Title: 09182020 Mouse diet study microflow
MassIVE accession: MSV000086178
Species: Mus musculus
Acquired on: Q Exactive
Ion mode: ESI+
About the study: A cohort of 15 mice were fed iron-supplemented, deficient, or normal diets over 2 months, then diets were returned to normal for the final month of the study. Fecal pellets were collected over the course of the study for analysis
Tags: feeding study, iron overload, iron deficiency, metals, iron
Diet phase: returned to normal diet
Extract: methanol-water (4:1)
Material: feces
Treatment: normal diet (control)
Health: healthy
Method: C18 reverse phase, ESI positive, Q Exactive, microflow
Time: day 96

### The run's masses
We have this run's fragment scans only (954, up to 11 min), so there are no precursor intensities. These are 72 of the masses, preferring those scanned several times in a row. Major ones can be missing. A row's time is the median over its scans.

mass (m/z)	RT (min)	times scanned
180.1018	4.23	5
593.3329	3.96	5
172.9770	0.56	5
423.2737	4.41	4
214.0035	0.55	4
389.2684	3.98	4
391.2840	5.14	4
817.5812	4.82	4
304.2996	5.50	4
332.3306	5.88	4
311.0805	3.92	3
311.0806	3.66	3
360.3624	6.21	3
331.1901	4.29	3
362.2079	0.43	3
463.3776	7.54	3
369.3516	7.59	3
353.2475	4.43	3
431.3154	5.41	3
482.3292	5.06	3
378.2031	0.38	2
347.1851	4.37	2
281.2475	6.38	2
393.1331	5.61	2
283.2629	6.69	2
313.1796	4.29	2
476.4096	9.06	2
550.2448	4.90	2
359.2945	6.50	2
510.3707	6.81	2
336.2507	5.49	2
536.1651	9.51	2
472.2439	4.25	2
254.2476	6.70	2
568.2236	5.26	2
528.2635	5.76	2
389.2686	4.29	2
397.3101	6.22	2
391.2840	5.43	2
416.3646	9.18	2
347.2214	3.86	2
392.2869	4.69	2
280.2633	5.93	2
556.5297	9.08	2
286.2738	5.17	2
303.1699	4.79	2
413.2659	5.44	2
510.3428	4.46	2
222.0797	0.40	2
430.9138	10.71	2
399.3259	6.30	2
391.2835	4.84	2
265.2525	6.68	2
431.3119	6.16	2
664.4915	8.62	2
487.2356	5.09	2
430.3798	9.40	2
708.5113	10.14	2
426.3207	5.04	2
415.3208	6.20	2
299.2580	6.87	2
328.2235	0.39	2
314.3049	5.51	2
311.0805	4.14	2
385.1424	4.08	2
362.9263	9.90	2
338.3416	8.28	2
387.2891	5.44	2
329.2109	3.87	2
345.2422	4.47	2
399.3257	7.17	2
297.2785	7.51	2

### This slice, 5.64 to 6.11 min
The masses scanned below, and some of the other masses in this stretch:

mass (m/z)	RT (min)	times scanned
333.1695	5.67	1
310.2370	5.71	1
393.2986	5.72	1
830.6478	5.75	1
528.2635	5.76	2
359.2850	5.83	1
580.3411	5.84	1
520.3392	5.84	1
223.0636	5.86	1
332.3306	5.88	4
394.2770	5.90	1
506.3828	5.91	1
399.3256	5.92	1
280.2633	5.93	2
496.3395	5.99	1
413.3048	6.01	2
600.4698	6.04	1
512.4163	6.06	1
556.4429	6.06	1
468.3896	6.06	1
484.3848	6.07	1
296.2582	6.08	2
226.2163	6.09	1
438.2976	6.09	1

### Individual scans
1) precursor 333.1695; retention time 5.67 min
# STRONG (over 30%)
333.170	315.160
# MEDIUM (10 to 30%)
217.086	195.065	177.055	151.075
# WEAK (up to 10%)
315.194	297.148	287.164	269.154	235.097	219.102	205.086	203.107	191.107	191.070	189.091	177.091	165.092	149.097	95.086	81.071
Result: Ion formula C19H25O5+; adduct and structure open. (p = 0.99).
Assigned peaks: m/z 333.170 precursor | m/z 315.160 C19H23O4+ | m/z 297.148 C19H21O3+ | m/z 287.164 C18H23O3+ | m/z 269.154 C18H21O2+ | m/z 235.097 C13H15O4+ | m/z 219.102 C13H15O3+ | m/z 217.086 C13H13O3+ | m/z 205.086 C12H13O3+ | m/z 203.107 C13H15O2+ | m/z 195.065 C10H11O4+ | m/z 191.107 C12H15O2+ | m/z 191.070 C11H11O3+ | m/z 189.091 C12H13O2+ | m/z 177.091 C11H13O2+ | m/z 177.055 C10H9O3+ | m/z 165.092 C10H13O2+ | m/z 151.075 C9H11O2+ | m/z 149.097 C10H13O+ | m/z 95.086 C7H11+ | m/z 81.071 C6H9+

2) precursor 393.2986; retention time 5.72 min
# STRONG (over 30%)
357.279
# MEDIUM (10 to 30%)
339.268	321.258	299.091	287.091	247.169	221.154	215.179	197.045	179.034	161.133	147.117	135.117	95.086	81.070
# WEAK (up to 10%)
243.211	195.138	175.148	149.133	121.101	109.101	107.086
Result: Tentatively Deoxycholic acid, CC(CCC(=O)O)C1CCC2C3CCC4CC(O)CCC4(C)C3CC(O)C12C or a related isomer (C24H40O4, [M+H]+). (p = 0.69). Likely class: Steroids and steroid derivatives.
Assigned peaks: m/z 357.279 C24H37O2+ | m/z 339.268 C24H35O+ | m/z 321.258 C24H33+ | m/z 247.169 C16H23O2+ | m/z 243.211 C18H27+ | m/z 221.154 C14H21O2+ | m/z 215.179 C16H23+ | m/z 195.138 C12H19O2+ | m/z 175.148 C13H19+ | m/z 161.133 C12H17+ | m/z 149.133 C11H17+ | m/z 147.117 C11H15+ | m/z 135.117 C10H15+ | m/z 109.101 C8H13+ | m/z 107.086 C8H11+ | m/z 95.086 C7H11+ | m/z 81.070 C6H9+
Ranked candidates for C24H40O4 [M+H]+: 0.38 Deoxycholic acid, CC(CCC(=O)O)C1CCC2C3CCC4CC(O)CCC4(C)C3CC(O)C12C | 0.11 Hyodeoxycholic acid, CC(CCC(=O)O)C1CCC2C3CC(O)C4CC(O)CCC4(C)C3CCC12C | 0.11 ChenoDeoxyCholic acid, CC(CCC(=O)O)C1CCC2C3C(O)CC4CC(O)CCC4(C)C3CCC12C | 0.04 CC(CCC(=O)O)C1CCC2C3CCC4CC(O)CCC4(C)C3C(O)CC12C | 0.36 none of these

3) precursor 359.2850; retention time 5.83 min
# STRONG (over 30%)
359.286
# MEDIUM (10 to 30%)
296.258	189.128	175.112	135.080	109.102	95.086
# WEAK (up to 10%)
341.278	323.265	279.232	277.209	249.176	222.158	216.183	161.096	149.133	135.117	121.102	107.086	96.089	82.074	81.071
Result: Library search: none. Formula: undetermined. Mass differences fit 2 H2O to 323.265. Low-mass fragments fit 149.133 C11H17+, 135.117 C10H15+, 135.080 C9H11O+, 109.102 C8H13+, 107.086 C8H11+, 95.086 C7H11+, 81.071 C6H9+.

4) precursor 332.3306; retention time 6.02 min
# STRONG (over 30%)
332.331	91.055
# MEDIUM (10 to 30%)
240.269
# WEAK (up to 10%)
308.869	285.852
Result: Tentatively Benzyl-dimethyl-tetradecylammonium, CCCCCCCCCCCCCC[N+](C)(C)Cc1ccccc1 or a related isomer (C23H42N, [M]+). (p = 0.61). Likely class: Benzene and substituted derivatives.
Assigned peaks: m/z 332.331 precursor | m/z 240.269 C16H34N+ | m/z 91.055 C7H7+

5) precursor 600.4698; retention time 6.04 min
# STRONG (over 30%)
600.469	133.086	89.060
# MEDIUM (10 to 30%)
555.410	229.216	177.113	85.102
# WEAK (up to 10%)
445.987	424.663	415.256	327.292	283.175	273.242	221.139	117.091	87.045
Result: [M+NH4]+ of C30H62O10; probably Polidocanol, CCCCCCCCCCCCOCCOCCOCCOCCOCCOCCOCCOCCOCCO or a near isomer. (p = 0.84). Likely class: Organooxygen compounds.
Assigned peaks: m/z 600.469 precursor | m/z 555.410 C28H59O10+ | m/z 283.175 C12H27O7+ | m/z 229.216 C14H29O2+ | m/z 221.139 C10H21O5+ | m/z 177.113 C8H17O4+ | m/z 133.086 C6H13O3+ | m/z 117.091 C6H13O2+ | m/z 89.060 C4H9O2+ | m/z 87.045 C4H7O2+ | m/z 85.102 C6H13+

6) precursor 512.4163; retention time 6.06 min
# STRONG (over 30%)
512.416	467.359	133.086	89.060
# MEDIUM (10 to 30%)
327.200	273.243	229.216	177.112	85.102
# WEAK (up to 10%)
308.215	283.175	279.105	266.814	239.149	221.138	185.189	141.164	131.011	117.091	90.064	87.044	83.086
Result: Likely formula C26H54O8 ([M+NH4]+, ion C26H58NO8+). (p = 0.81). Likely class: Organooxygen compounds.
Assigned peaks: m/z 512.416 precursor | m/z 467.359 C24H51O8+ | m/z 273.243 C16H33O3+ | m/z 229.216 C14H29O2+ | m/z 221.138 C10H21O5+ | m/z 177.112 C8H17O4+ | m/z 141.164 C10H21+ | m/z 133.086 C6H13O3+ | m/z 117.091 C6H13O2+ | m/z 89.060 C4H9O2+ | m/z 87.044 C4H7O2+ | m/z 85.102 C6H13+
Ranked candidates for C26H54O8 [M+NH4]+: 0.44 Dodecylheptaglycol, CCCCCCCCCCCCOCCOCCOCCOCCOCCOCCOCCO | 0.19 CCCCCCCCCCOCCOCCOCCOCCOCCOCCOCCOCC | 0.37 none of these

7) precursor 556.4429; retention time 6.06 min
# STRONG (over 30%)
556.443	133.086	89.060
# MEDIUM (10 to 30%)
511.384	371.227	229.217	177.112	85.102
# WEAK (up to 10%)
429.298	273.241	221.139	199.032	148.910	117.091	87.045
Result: Tentatively Octaethylene glycol monododecyl ether, CCCCCCCCCCCCOCCOCCOCCOCCOCCOCCOCCOCCO or a related isomer (C28H58O9, [M+NH4]+). (p = 0.55). Likely class: Organooxygen compounds.
Assigned peaks: m/z 556.443 precursor | m/z 511.384 C26H55O9+ | m/z 371.227 C16H35O9+ | m/z 229.217 C14H29O2+ | m/z 221.139 C10H21O5+ | m/z 177.112 C8H17O4+ | m/z 133.086 C6H13O3+ | m/z 117.091 C6H13O2+ | m/z 89.060 C4H9O2+ | m/z 87.045 C4H7O2+ | m/z 85.102 C6H13+

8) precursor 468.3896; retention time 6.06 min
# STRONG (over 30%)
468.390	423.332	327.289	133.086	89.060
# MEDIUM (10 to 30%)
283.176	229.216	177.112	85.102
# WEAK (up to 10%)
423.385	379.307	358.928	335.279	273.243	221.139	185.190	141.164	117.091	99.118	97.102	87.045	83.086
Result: Tentatively Hexaethylene glycol monododecyl ether, CCCCCCCCCCCCOCCOCCOCCOCCOCCOCCO or a related isomer (C24H50O7, [M+NH4]+). (p = 0.51).
Assigned peaks: m/z 468.390 precursor | m/z 423.332 C22H47O7+ | m/z 283.176 C12H27O7+ | m/z 229.216 C14H29O2+ | m/z 117.091 C6H13O2+ | m/z 85.102 C6H13+ | m/z 83.086 C6H11+
Ranked candidates for C24H50O7 [M+NH4]+: 0.35 Hexaethylene glycol monododecyl ether, CCCCCCCCCCCCOCCOCCOCCOCCOCCOCCO | 0.15 CCCCCCCCCCOCCOCCOCCOCCOCCOCCOCC | 0.50 none of these

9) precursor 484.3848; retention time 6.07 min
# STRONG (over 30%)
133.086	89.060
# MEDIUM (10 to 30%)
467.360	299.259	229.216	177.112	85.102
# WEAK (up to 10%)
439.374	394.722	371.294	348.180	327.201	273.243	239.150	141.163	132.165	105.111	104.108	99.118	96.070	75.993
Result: Tentatively CCCCCCCCCCOCCOCCOCCOCCOCCOCCOCCO or a related isomer (C24H50O8, [M+NH4]+). (p = 0.63). Likely class: Organooxygen compounds.
Assigned peaks: m/z 467.360 C24H51O8+ | m/z 327.201 C14H31O8+ | m/z 239.150 C10H23O6+ | m/z 229.216 C14H29O2+ | m/z 177.112 C8H17O4+ | m/z 133.086 C6H13O3+ | m/z 99.118 C7H15+ | m/z 89.060 C4H9O2+ | m/z 85.102 C6H13+

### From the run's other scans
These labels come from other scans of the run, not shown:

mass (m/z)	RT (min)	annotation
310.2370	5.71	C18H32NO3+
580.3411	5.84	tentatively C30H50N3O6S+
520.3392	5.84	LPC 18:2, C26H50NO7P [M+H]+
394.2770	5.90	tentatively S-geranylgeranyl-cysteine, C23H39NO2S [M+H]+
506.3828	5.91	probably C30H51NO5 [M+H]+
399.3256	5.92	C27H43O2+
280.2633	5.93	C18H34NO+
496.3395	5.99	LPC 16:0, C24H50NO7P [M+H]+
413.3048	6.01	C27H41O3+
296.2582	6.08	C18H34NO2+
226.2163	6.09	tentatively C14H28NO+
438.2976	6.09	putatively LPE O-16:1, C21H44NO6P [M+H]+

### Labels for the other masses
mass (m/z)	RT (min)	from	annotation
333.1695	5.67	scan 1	C19H25O5+
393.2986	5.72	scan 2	tentatively Deoxycholic acid or an isomer, C24H40O4 [M+H]+
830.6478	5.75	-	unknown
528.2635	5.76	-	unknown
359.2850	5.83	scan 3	unknown
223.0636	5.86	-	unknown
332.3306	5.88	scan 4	tentatively Benzyl-dimethyl-tetradecylammonium or an isomer, C23H42N [M]+, usually a lab contaminant
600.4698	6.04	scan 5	likely Polidocanol or an isomer, C30H62O10 [M+NH4]+, usually a lab contaminant
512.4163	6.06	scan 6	probably C26H54O8 [M+NH4]+
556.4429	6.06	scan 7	tentatively Octaethylene glycol monododecyl ether or an isomer, C28H58O9 [M+NH4]+, usually a lab contaminant
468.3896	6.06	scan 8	tentatively Hexaethylene glycol monododecyl ether or an isomer, C24H50O7 [M+NH4]+, usually a lab contaminant
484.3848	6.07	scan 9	tentatively CCCCCCCCCCOCCOCCOCCOCCOCCOCCOCCO or an isomer, C24H50O8 [M+NH4]+, usually a lab contaminant